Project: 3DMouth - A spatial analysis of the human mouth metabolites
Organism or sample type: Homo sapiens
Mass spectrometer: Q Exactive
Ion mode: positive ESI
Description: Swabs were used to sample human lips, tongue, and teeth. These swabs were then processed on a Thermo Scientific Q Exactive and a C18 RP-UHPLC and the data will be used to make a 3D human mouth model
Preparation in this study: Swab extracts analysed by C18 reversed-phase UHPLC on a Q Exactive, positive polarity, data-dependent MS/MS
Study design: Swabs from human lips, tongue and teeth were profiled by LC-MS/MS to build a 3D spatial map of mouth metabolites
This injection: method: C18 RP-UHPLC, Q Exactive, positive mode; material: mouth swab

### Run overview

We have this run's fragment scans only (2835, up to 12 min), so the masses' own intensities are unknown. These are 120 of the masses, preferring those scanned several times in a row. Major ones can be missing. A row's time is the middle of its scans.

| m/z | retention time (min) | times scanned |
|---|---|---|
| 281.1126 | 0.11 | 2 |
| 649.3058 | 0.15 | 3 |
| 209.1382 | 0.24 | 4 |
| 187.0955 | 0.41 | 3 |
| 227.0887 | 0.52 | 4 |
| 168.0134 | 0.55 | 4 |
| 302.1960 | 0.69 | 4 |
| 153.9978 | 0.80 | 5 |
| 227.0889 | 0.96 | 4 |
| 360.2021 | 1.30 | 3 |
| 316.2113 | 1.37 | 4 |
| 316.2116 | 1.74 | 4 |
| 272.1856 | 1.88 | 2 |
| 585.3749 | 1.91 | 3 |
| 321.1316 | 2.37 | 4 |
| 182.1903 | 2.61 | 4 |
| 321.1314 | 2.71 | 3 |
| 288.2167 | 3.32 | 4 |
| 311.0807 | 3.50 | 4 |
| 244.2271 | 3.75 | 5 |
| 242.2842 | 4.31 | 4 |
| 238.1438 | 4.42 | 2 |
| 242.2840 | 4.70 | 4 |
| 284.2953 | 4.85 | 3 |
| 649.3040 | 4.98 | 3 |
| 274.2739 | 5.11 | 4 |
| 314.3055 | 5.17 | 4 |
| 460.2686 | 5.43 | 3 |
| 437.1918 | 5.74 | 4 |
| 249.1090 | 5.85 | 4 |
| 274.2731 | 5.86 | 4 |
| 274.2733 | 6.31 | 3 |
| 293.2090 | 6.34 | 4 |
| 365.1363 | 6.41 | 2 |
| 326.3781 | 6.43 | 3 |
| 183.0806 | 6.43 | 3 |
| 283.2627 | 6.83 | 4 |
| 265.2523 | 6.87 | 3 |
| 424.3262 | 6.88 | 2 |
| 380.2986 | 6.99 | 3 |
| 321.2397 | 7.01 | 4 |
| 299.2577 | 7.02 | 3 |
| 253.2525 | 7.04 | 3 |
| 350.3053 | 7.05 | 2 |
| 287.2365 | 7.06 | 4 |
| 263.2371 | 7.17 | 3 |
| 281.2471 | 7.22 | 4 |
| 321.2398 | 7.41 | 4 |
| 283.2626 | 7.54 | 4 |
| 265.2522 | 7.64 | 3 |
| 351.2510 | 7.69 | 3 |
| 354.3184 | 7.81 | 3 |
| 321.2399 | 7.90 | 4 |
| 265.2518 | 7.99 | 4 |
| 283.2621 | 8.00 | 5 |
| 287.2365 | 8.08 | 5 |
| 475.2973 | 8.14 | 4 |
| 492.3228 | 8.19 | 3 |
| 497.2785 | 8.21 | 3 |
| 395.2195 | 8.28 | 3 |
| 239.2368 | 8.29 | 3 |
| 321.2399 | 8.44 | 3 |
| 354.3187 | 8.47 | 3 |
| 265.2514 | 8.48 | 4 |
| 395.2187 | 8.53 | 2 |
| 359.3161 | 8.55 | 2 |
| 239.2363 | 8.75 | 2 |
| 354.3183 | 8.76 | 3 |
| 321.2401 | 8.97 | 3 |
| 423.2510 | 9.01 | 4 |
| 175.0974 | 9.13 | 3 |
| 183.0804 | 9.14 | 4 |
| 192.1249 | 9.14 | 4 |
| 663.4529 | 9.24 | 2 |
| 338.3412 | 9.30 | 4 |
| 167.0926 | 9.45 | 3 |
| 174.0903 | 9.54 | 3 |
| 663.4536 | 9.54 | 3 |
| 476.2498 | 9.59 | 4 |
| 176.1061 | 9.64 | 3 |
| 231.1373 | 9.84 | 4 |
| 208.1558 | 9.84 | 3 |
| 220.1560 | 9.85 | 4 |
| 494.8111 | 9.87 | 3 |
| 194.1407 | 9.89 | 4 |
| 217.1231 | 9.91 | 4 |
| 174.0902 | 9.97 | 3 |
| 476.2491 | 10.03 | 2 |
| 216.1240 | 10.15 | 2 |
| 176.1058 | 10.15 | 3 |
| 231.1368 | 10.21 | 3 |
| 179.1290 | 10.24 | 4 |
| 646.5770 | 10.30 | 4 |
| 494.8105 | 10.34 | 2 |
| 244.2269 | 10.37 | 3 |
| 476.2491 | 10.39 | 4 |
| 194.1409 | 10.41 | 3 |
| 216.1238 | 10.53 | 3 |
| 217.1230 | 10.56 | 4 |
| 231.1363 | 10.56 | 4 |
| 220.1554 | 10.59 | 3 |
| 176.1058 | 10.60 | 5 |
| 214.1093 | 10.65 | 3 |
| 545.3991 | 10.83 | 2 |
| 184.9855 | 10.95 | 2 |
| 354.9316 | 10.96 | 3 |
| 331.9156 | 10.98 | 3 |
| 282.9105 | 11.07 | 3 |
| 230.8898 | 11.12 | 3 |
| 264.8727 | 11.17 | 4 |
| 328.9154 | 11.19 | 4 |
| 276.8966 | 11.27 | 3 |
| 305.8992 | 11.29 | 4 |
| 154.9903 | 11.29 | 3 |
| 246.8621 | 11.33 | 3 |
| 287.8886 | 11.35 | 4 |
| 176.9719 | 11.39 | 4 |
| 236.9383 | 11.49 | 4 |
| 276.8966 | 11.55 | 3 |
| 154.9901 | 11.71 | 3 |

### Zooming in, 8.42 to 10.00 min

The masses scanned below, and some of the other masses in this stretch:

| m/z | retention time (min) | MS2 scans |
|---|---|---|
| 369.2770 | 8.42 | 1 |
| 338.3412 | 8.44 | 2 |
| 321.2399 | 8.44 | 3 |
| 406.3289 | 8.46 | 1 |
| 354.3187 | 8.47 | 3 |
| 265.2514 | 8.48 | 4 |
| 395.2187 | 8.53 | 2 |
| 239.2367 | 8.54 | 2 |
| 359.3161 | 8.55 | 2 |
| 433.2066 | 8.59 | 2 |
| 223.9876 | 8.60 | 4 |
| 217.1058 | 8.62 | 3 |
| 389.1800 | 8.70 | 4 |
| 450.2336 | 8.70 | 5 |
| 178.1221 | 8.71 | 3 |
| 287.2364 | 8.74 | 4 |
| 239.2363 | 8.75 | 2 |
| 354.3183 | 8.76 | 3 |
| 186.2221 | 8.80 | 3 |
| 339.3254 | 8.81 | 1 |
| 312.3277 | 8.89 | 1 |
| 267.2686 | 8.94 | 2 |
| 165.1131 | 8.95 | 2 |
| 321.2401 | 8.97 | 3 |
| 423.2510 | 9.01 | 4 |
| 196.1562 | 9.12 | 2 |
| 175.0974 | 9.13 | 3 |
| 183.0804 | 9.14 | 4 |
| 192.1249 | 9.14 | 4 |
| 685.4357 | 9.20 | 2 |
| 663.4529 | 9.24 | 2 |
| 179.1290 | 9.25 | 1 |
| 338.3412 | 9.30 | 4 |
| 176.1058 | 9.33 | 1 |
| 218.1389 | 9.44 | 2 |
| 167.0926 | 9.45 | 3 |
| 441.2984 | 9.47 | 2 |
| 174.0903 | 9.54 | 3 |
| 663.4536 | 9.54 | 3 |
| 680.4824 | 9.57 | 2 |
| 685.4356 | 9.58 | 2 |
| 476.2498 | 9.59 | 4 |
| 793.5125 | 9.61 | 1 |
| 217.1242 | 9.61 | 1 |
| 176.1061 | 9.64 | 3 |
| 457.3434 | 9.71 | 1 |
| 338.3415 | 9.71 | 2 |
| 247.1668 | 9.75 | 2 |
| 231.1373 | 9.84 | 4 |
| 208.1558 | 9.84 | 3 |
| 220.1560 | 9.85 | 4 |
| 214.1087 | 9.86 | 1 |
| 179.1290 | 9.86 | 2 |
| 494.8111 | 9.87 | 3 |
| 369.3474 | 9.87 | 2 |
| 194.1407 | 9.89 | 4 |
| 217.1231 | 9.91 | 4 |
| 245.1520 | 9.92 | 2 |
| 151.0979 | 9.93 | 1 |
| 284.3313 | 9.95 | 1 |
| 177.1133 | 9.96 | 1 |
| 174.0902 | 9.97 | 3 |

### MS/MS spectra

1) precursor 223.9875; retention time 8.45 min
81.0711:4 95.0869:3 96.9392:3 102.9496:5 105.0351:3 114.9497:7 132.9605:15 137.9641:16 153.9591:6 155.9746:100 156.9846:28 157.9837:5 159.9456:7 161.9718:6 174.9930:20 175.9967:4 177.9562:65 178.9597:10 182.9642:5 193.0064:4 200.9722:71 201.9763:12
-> Likely inorganic or metal-containing ion.

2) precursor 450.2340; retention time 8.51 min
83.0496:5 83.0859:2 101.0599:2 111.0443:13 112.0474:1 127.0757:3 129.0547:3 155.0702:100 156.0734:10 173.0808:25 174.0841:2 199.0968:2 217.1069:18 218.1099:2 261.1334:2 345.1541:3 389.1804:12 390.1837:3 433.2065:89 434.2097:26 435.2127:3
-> Likely 1,4,7,14,17,20-hexaoxacyclohexacosane-8,13,21,26-tetrone, O=C1CCCCC(=O)OCCOCCOC(=O)CCCCC(=O)OCCOCCO1 (C20H32O10, [M+NH4]+). Class: Carboxylic acids and derivatives.
Peak formulas, by exact mass: 83.0496: C5H7O+ | 111.0443: C6H7O2+ | 155.0702: C8H11O3+ | 173.0808: C8H13O4+ | 217.1069: C10H17O5+ | 389.1804: C18H29O9+ (C2H7NO lost) | 433.2065: C20H33O10+ (NH3 lost)
Structure candidates for C20H32O10 [M+NH4]+, most likely first: 1,4,7,14,17,20-hexaoxacyclohexacosane-8,13,21,26-tetrone, O=C1CCCCC(=O)OCCOCCOC(=O)CCCCC(=O)OCCOCCO1 (74%) | other (26%)

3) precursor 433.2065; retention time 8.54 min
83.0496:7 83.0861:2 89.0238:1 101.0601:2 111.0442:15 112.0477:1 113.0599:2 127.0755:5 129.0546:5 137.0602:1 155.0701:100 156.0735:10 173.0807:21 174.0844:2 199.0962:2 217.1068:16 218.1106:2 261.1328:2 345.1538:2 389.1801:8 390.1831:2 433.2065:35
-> [M+H]+ of C20H32O10; best candidate, uncertain: 1,4,7,14,17,20-hexaoxacyclohexacosane-8,13,21,26-tetrone, O=C1CCCCC(=O)OCCOCCOC(=O)CCCCC(=O)OCCOCCO1. Class: Carboxylic acids and derivatives.
Peak formulas, by exact mass: 83.0496: C5H7O+ | 111.0442: C6H7O2+ | 127.0755: C7H11O2+ | 129.0546: C6H9O3+ | 155.0701: C8H11O3+ | 173.0807: C8H13O4+ | 217.1068: C10H17O5+ | 389.1801: C18H29O9+ (C2H4O lost) | 433.2065: C20H33O10+ (precursor)
Structure candidates for C20H32O10 [M+H]+, most likely first: 1,4,7,14,17,20-hexaoxacyclohexacosane-8,13,21,26-tetrone, O=C1CCCCC(=O)OCCOCCOC(=O)CCCCC(=O)OCCOCCO1 (67%) | other (33%)

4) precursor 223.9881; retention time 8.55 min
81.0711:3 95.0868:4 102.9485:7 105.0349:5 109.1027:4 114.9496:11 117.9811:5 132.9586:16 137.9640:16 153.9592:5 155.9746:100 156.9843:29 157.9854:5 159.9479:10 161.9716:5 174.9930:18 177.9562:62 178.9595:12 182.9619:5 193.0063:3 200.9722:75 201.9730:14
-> Likely inorganic or metal-containing ion.

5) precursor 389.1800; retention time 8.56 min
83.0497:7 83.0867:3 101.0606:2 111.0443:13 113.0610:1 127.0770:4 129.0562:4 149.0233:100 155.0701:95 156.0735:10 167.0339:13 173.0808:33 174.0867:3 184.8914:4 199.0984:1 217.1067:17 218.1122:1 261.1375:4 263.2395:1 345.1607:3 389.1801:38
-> [M+H]+ of C18H28O9; best candidate, uncertain: 1,4,7,14,17-pentaoxacyclotricosane-8,13,18,23-tetrone, O=C1CCCCC(=O)OCCOC(=O)CCCCC(=O)OCCOCCO1.
Peak formulas, by exact mass: 83.0497: C5H7O+ | 111.0443: C6H7O2+ | 129.0562: C6H9O3+ | 149.0233: C8H5O3+ | 155.0701: C8H11O3+ | 167.0339: C8H7O4+ | 173.0808: C8H13O4+ | 217.1067: C10H17O5+ | 389.1801: C18H29O9+ (precursor)
Structure candidates for C18H28O9 [M+H]+, most likely first: 1,4,7,14,17-pentaoxacyclotricosane-8,13,18,23-tetrone, O=C1CCCCC(=O)OCCOC(=O)CCCCC(=O)OCCOCCO1 (65%) | other (35%)

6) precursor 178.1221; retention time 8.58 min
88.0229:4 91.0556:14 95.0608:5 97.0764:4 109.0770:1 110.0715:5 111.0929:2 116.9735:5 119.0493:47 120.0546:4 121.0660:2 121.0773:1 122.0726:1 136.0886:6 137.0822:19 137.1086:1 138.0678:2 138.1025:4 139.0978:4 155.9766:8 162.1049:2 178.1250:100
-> Ion C11H16NO+, likely [M]+ of C11H16NO; structure open. This scan alone may not settle the call.
Peak formulas, by exact mass: 91.0556: C7H7+ (C4H9NO lost) | 119.0493: C8H7O+ (C3H9N lost) | 121.0660: C8H9O+ (C3H7N lost) | 178.1250: C11H16NO+ (precursor)
Structure candidates for C11H16NO [M]+, most likely first: (2-formylphenyl)methyl-trimethylazanium, C[N+](C)(C)Cc1ccccc1C=O (30%) | trimethyl(phenacyl)azanium, C[N+](C)(C)CC(=O)c1ccccc1 (17%) | (3-formylphenyl)methyl-trimethylazanium, C[N+](C)(C)Cc1cccc(C=O)c1 (15%) | (4-formylphenyl)methyl-trimethylazanium, C[N+](C)(C)Cc1ccc(C=O)cc1 (4%) | other (34%)

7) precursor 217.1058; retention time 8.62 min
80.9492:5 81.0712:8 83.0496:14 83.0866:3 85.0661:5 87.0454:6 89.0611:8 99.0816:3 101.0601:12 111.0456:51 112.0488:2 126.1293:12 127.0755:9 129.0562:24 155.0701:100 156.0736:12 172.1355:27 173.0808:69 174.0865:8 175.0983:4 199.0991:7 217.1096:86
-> [M+H]+ of C10H16O5; best candidate, uncertain: Lactone G (AA-DEG), O=C1CCCCC(=O)OCCOCCO1.
Peak formulas, by exact mass: 81.0712: C6H9+ | 83.0496: C5H7O+ | 85.0661: C5H9O+ | 87.0454: C4H7O2+ | 89.0611: C4H9O2+ | 101.0601: C5H9O2+ | 111.0456: C6H7O2+ | 127.0755: C7H11O2+ (C3H6O3 lost) | 129.0562: C6H9O3+ (C4H8O2 lost) | 155.0701: C8H11O3+ (C2H6O2 lost) | 173.0808: C8H13O4+ (C2H4O lost) | 199.0991: C10H15O4+ (H2O lost) | 217.1096: C10H17O5+ (precursor)
Structure candidates for C10H16O5 [M+H]+, most likely first: Lactone G (AA-DEG), O=C1CCCCC(=O)OCCOCCO1 (62%) | other (38%)

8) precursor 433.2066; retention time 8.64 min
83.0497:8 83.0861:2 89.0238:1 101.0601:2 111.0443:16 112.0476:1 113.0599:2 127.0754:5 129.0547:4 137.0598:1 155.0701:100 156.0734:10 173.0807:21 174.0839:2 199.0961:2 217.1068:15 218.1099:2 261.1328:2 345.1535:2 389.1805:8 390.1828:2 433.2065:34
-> [M+H]+ of C20H32O10; best candidate, uncertain: 1,4,7,14,17,20-hexaoxacyclohexacosane-8,13,21,26-tetrone, O=C1CCCCC(=O)OCCOCCOC(=O)CCCCC(=O)OCCOCCO1. Class: Carboxylic acids and derivatives.
Peak formulas, by exact mass: 83.0497: C5H7O+ | 111.0443: C6H7O2+ | 127.0754: C7H11O2+ | 129.0547: C6H9O3+ | 155.0701: C8H11O3+ | 173.0807: C8H13O4+ | 217.1068: C10H17O5+ | 389.1805: C18H29O9+ (C2H4O lost) | 433.2065: C20H33O10+ (precursor)
Structure candidates for C20H32O10 [M+H]+, most likely first: 1,4,7,14,17,20-hexaoxacyclohexacosane-8,13,21,26-tetrone, O=C1CCCCC(=O)OCCOCCOC(=O)CCCCC(=O)OCCOCCO1 (67%) | other (33%)

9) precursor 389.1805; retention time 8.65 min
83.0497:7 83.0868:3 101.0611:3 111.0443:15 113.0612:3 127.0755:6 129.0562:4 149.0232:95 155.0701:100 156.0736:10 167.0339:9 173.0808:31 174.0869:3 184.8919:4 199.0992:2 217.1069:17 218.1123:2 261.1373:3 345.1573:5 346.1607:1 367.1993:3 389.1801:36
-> [M+H]+ of C18H28O9; best candidate, uncertain: 1,4,7,14,17-pentaoxacyclotricosane-8,13,18,23-tetrone, O=C1CCCCC(=O)OCCOC(=O)CCCCC(=O)OCCOCCO1.
Peak formulas, by exact mass: 83.0497: C5H7O+ | 111.0443: C6H7O2+ | 127.0755: C7H11O2+ | 129.0562: C6H9O3+ | 149.0232: C8H5O3+ | 155.0701: C8H11O3+ | 167.0339: C8H7O4+ | 173.0808: C8H13O4+ | 217.1069: C10H17O5+ | 345.1573: C16H25O8+ (C2H4O lost) | 389.1801: C18H29O9+ (precursor)
Structure candidates for C18H28O9 [M+H]+, most likely first: 1,4,7,14,17-pentaoxacyclotricosane-8,13,18,23-tetrone, O=C1CCCCC(=O)OCCOC(=O)CCCCC(=O)OCCOCCO1 (65%) | other (35%)

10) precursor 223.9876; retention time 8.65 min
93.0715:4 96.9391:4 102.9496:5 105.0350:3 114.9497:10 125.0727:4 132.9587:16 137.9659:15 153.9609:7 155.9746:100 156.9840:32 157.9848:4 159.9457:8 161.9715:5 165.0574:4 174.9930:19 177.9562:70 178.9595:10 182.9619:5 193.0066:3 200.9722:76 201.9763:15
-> Likely inorganic or metal-containing ion.

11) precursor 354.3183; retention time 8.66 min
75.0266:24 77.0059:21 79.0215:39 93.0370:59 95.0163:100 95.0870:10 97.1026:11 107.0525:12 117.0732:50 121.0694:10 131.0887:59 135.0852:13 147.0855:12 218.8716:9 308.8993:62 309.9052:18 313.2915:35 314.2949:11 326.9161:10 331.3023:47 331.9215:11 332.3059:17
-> Low-mass fragments fit 97.1026 C7H13+, 95.0870 C7H11+.

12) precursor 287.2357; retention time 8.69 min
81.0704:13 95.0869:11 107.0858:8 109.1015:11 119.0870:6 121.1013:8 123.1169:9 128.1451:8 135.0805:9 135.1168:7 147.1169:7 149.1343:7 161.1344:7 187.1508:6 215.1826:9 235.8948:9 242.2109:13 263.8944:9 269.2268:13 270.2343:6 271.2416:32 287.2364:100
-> The ion is C20H31O+.
Peak formulas, by exact mass: 81.0704: C6H9+ | 95.0869: C7H11+ | 107.0858: C8H11+ | 109.1015: C8H13+ | 119.0870: C9H11+ | 121.1013: C9H13+ | 123.1169: C9H15+ | 135.0805: C9H11O+ | 135.1168: C10H15+ | 147.1169: C11H15+ | 149.1343: C11H17+ | 161.1344: C12H17+ | 187.1508: C14H19+ | 215.1826: C16H23+ (C4H8O lost) | 269.2268: C20H29+ (H2O lost) | 287.2364: C20H31O+ (precursor)

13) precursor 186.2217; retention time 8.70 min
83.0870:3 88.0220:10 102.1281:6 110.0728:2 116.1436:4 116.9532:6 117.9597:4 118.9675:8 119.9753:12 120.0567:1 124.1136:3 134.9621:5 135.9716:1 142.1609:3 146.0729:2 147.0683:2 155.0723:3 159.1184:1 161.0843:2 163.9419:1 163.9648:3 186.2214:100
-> Best ion formula, uncertain: C12H28N+. May be an in-source fragment.

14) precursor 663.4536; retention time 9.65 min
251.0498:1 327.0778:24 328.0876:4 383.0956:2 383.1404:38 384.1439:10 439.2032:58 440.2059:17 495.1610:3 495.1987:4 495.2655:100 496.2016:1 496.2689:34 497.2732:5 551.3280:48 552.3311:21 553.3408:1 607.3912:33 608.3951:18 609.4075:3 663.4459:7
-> [M+H]+ of Tris(2,4-di-tert-butylphenyl)phosphate (C42H63O4P); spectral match. c1cc(OP(=O)(Oc2ccc(C(C)(C)C)cc2C(C)(C)C)Oc2ccc(C(C)(C)C)cc2C(C)(C)C)c(C(C)(C)C)cc1C(C)(C)C. (Organic acids and derivatives > Organic phosphoric acids and derivatives).
Peak formulas, by exact mass: 327.0778: C18H16O4P+ | 383.1404: C22H24O4P+ | 439.2032: C26H32O4P+ | 495.2655: C30H40O4P+ | 551.3280: C34H48O4P+ | 607.3912: C38H56O4P+ (C4H8 lost)

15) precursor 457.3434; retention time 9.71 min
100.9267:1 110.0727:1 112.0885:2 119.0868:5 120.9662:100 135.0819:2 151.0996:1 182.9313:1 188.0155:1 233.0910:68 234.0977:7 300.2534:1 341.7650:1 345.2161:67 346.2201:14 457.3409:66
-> C24H51O4P, seen as [M+Na]+. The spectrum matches Tris(2-ethylhexyl)phosphate, CCCCC(CC)COP(=O)(OCC(CC)CCCC)OCC(CC)CCCC (MSI level 2).
Peak formulas, by exact mass: 233.0910: C8H19NaO4P+ | 345.2161: C16H35NaO4P+ | 457.3409: C24H51NaO4P+ (precursor)

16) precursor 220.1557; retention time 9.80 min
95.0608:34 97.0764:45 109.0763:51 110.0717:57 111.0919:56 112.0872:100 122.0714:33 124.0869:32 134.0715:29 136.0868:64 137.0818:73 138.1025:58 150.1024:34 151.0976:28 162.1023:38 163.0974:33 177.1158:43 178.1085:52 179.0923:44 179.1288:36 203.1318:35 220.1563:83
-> Best ion formula, uncertain: C11H18N5+.
Peak formulas, by exact mass: 95.0608: C5H7N2+ | 97.0764: C5H9N2+ | 109.0763: C6H9N2+ | 110.0717: C5H8N3+ | 111.0919: C6H11N2+ | 112.0872: C5H10N3+ | 122.0714: C6H8N3+ (C5H10N2 lost) | 124.0869: C6H10N3+ (C5H8N2 lost) | 134.0715: C7H8N3+ (C4H10N2 lost) | 136.0868: C7H10N3+ (C4H8N2 lost) | 137.0818: C6H9N4+ (C5H9N lost) | 138.1025: C7H12N3+ (C4H6N2 lost) | 150.1024: C8H12N3+ (C3H6N2 lost) | 151.0976: C7H11N4+ (C4H7N lost) | 162.1023: C9H12N3+ (C2H6N2 lost) | 163.0974: C8H11N4+ (C3H7N lost) | 177.1158: C9H13N4+ (C2H5N lost) | 178.1085: C8H12N5+ (C3H6 lost) | 179.1288: C9H15N4+ (C2H3N lost) | 203.1318: C11H15N4+ (NH3 lost) | 220.1563: C11H18N5+ (precursor)

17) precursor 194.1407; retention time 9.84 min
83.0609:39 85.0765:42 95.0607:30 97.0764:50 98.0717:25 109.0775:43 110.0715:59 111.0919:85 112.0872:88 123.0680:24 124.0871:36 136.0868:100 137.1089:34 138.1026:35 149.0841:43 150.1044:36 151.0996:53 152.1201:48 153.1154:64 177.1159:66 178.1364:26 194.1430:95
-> The ion is C9H16N5+.
Peak formulas, by exact mass: 83.0609: C4H7N2+ | 85.0765: C4H9N2+ | 95.0607: C5H7N2+ (C4H9N3 lost) | 97.0764: C5H9N2+ (C4H7N3 lost) | 98.0717: C4H8N3+ (C5H8N2 lost) | 109.0775: C6H9N2+ (C3H7N3 lost) | 110.0715: C5H8N3+ (C4H8N2 lost) | 111.0919: C6H11N2+ (C3H5N3 lost) | 112.0872: C5H10N3+ (C4H6N2 lost) | 123.0680: C5H7N4+ (C4H9N lost) | 124.0871: C6H10N3+ (C3H6N2 lost) | 136.0868: C7H10N3+ (C2H6N2 lost) | 137.1089: C8H13N2+ (CH3N3 lost) | 138.1026: C7H12N3+ (C2H4N2 lost) | 149.0841: C7H9N4+ (C2H7N lost) | 150.1044: C8H12N3+ (CH4N2 lost) | 151.0996: C7H11N4+ (C2H5N lost) | 152.1201: C8H14N3+ (CH2N2 lost) | 153.1154: C7H13N4+ (C2H3N lost) | 177.1159: C9H13N4+ (NH3 lost) | 194.1430: C9H16N5+ (precursor)

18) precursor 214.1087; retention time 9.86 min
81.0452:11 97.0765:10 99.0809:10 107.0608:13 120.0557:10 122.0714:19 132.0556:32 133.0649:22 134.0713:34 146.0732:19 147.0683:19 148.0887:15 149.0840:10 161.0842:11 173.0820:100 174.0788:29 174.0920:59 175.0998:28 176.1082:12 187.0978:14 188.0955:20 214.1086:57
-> The ion is C11H12N5+.
Peak formulas, by exact mass: 81.0452: C4H5N2+ | 97.0765: C5H9N2+ | 107.0608: C6H7N2+ | 120.0557: C6H6N3+ (C5H6N2 lost) | 122.0714: C6H8N3+ (C5H4N2 lost) | 132.0556: C7H6N3+ (C4H6N2 lost) | 134.0713: C7H8N3+ (C4H4N2 lost) | 146.0732: C8H8N3+ (C3H4N2 lost) | 147.0683: C7H7N4+ (C4H5N lost) | 148.0887: C8H10N3+ (C3H2N2 lost) | 149.0840: C7H9N4+ (C4H3N lost) | 161.0842: C8H9N4+ (C3H3N lost) | 173.0820: C9H9N4+ (C2H3N lost) | 174.0788: C8H8N5+ (C3H4 lost) | 175.0998: C9H11N4+ (C2HN lost) | 187.0978: C10H11N4+ (HCN lost) | 188.0955: C9H10N5+ (C2H2 lost) | 214.1086: C11H12N5+ (precursor)

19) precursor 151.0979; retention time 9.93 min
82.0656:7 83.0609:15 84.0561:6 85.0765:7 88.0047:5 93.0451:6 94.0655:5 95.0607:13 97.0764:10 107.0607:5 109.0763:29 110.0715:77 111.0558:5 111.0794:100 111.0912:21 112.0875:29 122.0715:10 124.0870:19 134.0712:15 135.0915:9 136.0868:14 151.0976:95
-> The ion is C7H11N4+.
Peak formulas, by exact mass: 82.0656: C5H8N+ (C2H3N3 lost) | 83.0609: C4H7N2+ (C3H4N2 lost) | 84.0561: C3H6N3+ (C4H5N lost) | 85.0765: C4H9N2+ (C3H2N2 lost) | 93.0451: C5H5N2+ (C2H6N2 lost) | 94.0655: C6H8N+ (CH3N3 lost) | 95.0607: C5H7N2+ (C2H4N2 lost) | 97.0764: C5H9N2+ (C2H2N2 lost) | 107.0607: C6H7N2+ (CH4N2 lost) | 109.0763: C6H9N2+ (CH2N2 lost) | 110.0715: C5H8N3+ (C2H3N lost) | 111.0912: C6H11N2+ (CN2 lost) | 112.0875: C5H10N3+ (C2HN lost) | 122.0715: C6H8N3+ (CH3N lost) | 124.0870: C6H10N3+ (HCN lost) | 134.0712: C7H8N3+ (NH3 lost) | 151.0976: C7H11N4+ (precursor)

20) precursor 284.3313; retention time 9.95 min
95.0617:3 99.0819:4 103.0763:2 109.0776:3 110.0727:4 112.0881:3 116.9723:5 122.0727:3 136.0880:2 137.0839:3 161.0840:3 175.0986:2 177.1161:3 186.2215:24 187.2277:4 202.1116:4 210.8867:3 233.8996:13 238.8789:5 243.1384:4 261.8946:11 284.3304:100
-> The ion is C19H42N+.

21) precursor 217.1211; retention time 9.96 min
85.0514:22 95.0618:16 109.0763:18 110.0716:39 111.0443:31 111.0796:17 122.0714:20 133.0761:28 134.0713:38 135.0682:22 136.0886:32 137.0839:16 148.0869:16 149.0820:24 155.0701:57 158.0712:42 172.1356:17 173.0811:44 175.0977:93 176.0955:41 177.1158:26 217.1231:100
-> Low-mass fragments fit 95.0618 C5H7N2+.

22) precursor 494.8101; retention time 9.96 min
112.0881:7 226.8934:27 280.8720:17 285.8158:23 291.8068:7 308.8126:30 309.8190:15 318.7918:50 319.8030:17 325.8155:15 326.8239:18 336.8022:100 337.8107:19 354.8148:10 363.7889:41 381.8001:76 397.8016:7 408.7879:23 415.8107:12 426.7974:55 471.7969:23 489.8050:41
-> Likely inorganic or metal-containing ion.

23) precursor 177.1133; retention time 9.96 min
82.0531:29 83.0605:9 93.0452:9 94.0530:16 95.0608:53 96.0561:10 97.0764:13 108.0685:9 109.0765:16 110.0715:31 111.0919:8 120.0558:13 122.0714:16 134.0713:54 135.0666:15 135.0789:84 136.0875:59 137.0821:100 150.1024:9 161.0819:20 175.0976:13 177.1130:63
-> The ion is C9H13N4+.
Peak formulas, by exact mass: 83.0605: C4H7N2+ (C5H6N2 lost) | 93.0452: C5H5N2+ (C4H8N2 lost) | 95.0608: C5H7N2+ (C4H6N2 lost) | 96.0561: C4H6N3+ (C5H7N lost) | 97.0764: C5H9N2+ (C4H4N2 lost) | 109.0765: C6H9N2+ (C3H4N2 lost) | 110.0715: C5H8N3+ (C4H5N lost) | 111.0919: C6H11N2+ (C3H2N2 lost) | 120.0558: C6H6N3+ (C3H7N lost) | 122.0714: C6H8N3+ (C3H5N lost) | 134.0713: C7H8N3+ (C2H5N lost) | 135.0666: C6H7N4+ (C3H6 lost) | 136.0875: C7H10N3+ (C2H3N lost) | 137.0821: C6H9N4+ (C3H4 lost) | 150.1024: C8H12N3+ (HCN lost) | 161.0819: C8H9N4+ (CH4 lost) | 177.1130: C9H13N4+ (precursor)

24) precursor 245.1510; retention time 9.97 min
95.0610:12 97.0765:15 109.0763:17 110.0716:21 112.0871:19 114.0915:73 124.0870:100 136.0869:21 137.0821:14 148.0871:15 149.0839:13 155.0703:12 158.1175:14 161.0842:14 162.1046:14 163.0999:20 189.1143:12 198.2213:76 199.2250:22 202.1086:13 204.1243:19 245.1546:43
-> The ion is C12H17N6+. Another ion of the same compound would help confirm this.
Peak formulas, by exact mass: 95.0610: C5H7N2+ | 97.0765: C5H9N2+ | 109.0763: C6H9N2+ | 110.0716: C5H8N3+ | 112.0871: C5H10N3+ | 124.0870: C6H10N3+ | 136.0869: C7H10N3+ | 137.0821: C6H9N4+ | 148.0871: C8H10N3+ (C4H7N3 lost) | 149.0839: C7H9N4+ (C5H8N2 lost) | 161.0842: C8H9N4+ (C4H8N2 lost) | 162.1046: C9H12N3+ (C3H5N3 lost) | 163.0999: C8H11N4+ (C4H6N2 lost) | 189.1143: C10H13N4+ (C2H4N2 lost) | 202.1086: C10H12N5+ (C2H5N lost) | 204.1243: C10H14N5+ (C2H3N lost) | 245.1546: C12H17N6+ (precursor)

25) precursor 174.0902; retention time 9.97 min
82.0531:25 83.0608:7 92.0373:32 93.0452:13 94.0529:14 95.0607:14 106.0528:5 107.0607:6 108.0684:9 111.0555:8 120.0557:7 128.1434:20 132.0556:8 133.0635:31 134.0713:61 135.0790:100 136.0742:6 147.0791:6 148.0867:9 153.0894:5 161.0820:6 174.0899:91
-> No annotation.

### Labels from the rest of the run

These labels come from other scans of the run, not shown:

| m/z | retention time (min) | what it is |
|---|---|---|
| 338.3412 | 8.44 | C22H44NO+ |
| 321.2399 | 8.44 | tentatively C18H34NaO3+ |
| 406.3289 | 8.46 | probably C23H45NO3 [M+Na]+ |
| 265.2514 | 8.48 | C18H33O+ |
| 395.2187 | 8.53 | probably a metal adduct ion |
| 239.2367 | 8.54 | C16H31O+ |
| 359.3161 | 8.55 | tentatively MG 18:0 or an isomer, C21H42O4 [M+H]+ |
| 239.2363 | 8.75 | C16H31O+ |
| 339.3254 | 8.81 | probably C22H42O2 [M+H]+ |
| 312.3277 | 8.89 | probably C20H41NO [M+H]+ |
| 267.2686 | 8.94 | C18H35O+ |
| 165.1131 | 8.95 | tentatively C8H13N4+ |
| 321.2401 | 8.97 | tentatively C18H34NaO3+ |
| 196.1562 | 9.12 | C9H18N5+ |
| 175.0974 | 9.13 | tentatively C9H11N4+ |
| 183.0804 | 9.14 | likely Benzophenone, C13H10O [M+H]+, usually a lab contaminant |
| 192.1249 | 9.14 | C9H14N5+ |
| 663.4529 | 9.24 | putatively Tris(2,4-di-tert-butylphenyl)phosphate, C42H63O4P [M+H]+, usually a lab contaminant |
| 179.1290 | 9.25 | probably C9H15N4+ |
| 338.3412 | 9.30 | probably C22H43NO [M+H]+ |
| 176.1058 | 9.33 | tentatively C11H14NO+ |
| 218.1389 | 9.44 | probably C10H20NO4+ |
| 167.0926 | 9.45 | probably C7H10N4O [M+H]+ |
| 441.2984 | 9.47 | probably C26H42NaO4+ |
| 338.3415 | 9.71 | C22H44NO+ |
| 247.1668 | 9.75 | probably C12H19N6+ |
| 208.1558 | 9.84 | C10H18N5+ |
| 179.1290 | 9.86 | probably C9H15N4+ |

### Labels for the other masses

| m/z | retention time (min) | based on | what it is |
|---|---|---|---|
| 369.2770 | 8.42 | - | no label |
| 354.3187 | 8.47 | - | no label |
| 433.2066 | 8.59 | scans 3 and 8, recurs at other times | tentatively 1,4,7,14,17,20-hexaoxacyclohexacosane-8,13,21,26-tetrone, C20H32O10 [M+H]+, usually a lab contaminant (perhaps background, or a peak's tail) |
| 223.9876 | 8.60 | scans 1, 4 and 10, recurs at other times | probably an inorganic or metal-containing ion (perhaps background, or a peak's tail) |
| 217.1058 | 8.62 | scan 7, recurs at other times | tentatively Lactone G (AA-DEG), C10H16O5 [M+H]+, usually a lab contaminant (perhaps background, or a peak's tail) |
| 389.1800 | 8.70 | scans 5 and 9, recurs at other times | tentatively 1,4,7,14,17-pentaoxacyclotricosane-8,13,18,23-tetrone, C18H28O9 [M+H]+, usually a lab contaminant (perhaps background, or a peak's tail) |
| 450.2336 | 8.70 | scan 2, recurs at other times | likely 1,4,7,14,17,20-hexaoxacyclohexacosane-8,13,21,26-tetrone, C20H32O10 [M+NH4]+, usually a lab contaminant (perhaps background, or a peak's tail) |
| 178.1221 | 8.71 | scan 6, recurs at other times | probably C11H16NO [M]+ (perhaps background, or a peak's tail) |
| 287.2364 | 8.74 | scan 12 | C20H31O+ |
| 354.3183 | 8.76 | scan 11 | no label |
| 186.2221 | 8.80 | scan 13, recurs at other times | tentatively C12H28N+ (perhaps background, or a peak's tail) |
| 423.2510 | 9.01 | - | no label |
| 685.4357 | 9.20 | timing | probably [M+Na]+ of the molecule that gives 663.4529 (putatively Tris(2,4-di-tert-butylphenyl)phosphate), usually a lab contaminant |
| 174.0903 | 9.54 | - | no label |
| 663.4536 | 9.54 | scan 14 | putatively Tris(2,4-di-tert-butylphenyl)phosphate, C42H63O4P [M+H]+, usually a lab contaminant |
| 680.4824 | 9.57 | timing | probably [M+NH4]+ of the molecule that gives 663.4536 (putatively Tris(2,4-di-tert-butylphenyl)phosphate), usually a lab contaminant |
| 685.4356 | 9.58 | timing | probably [M+Na]+ of the molecule that gives 663.4536 (putatively Tris(2,4-di-tert-butylphenyl)phosphate), usually a lab contaminant |
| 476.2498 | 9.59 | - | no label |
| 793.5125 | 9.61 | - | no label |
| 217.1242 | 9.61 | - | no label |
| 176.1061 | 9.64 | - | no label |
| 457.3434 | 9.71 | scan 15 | putatively Tris(2-ethylhexyl)phosphate, C24H51O4P [M+Na]+, usually a lab contaminant |
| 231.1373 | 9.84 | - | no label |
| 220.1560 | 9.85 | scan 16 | tentatively C11H18N5+ |
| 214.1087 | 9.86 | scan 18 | C11H12N5+ |
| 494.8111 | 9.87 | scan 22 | probably an inorganic or metal-containing ion |
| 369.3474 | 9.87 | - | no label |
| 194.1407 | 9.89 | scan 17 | C9H16N5+ |
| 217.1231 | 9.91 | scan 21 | no label |
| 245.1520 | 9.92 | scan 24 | probably C12H17N6+ |
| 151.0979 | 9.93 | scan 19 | C7H11N4+ |
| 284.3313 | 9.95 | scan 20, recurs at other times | probably C19H42N+ (perhaps background, or a peak's tail) |
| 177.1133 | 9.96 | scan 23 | C9H13N4+ |
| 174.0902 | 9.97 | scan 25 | no label |

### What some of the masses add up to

- At 9.24 min, 2 masses probably come from one molecule, putatively Tris(2,4-di-tert-butylphenyl)phosphate (C42H63O4P), usually a lab contaminant: 663.4529 [M+H]+ and 685.4357 [M+Na]+.
- At 9.54 min, 3 masses probably come from one molecule, putatively Tris(2,4-di-tert-butylphenyl)phosphate (C42H63O4P), usually a lab contaminant: 663.4536 [M+H]+, 685.4356 [M+Na]+ and 680.4824 [M+NH4]+.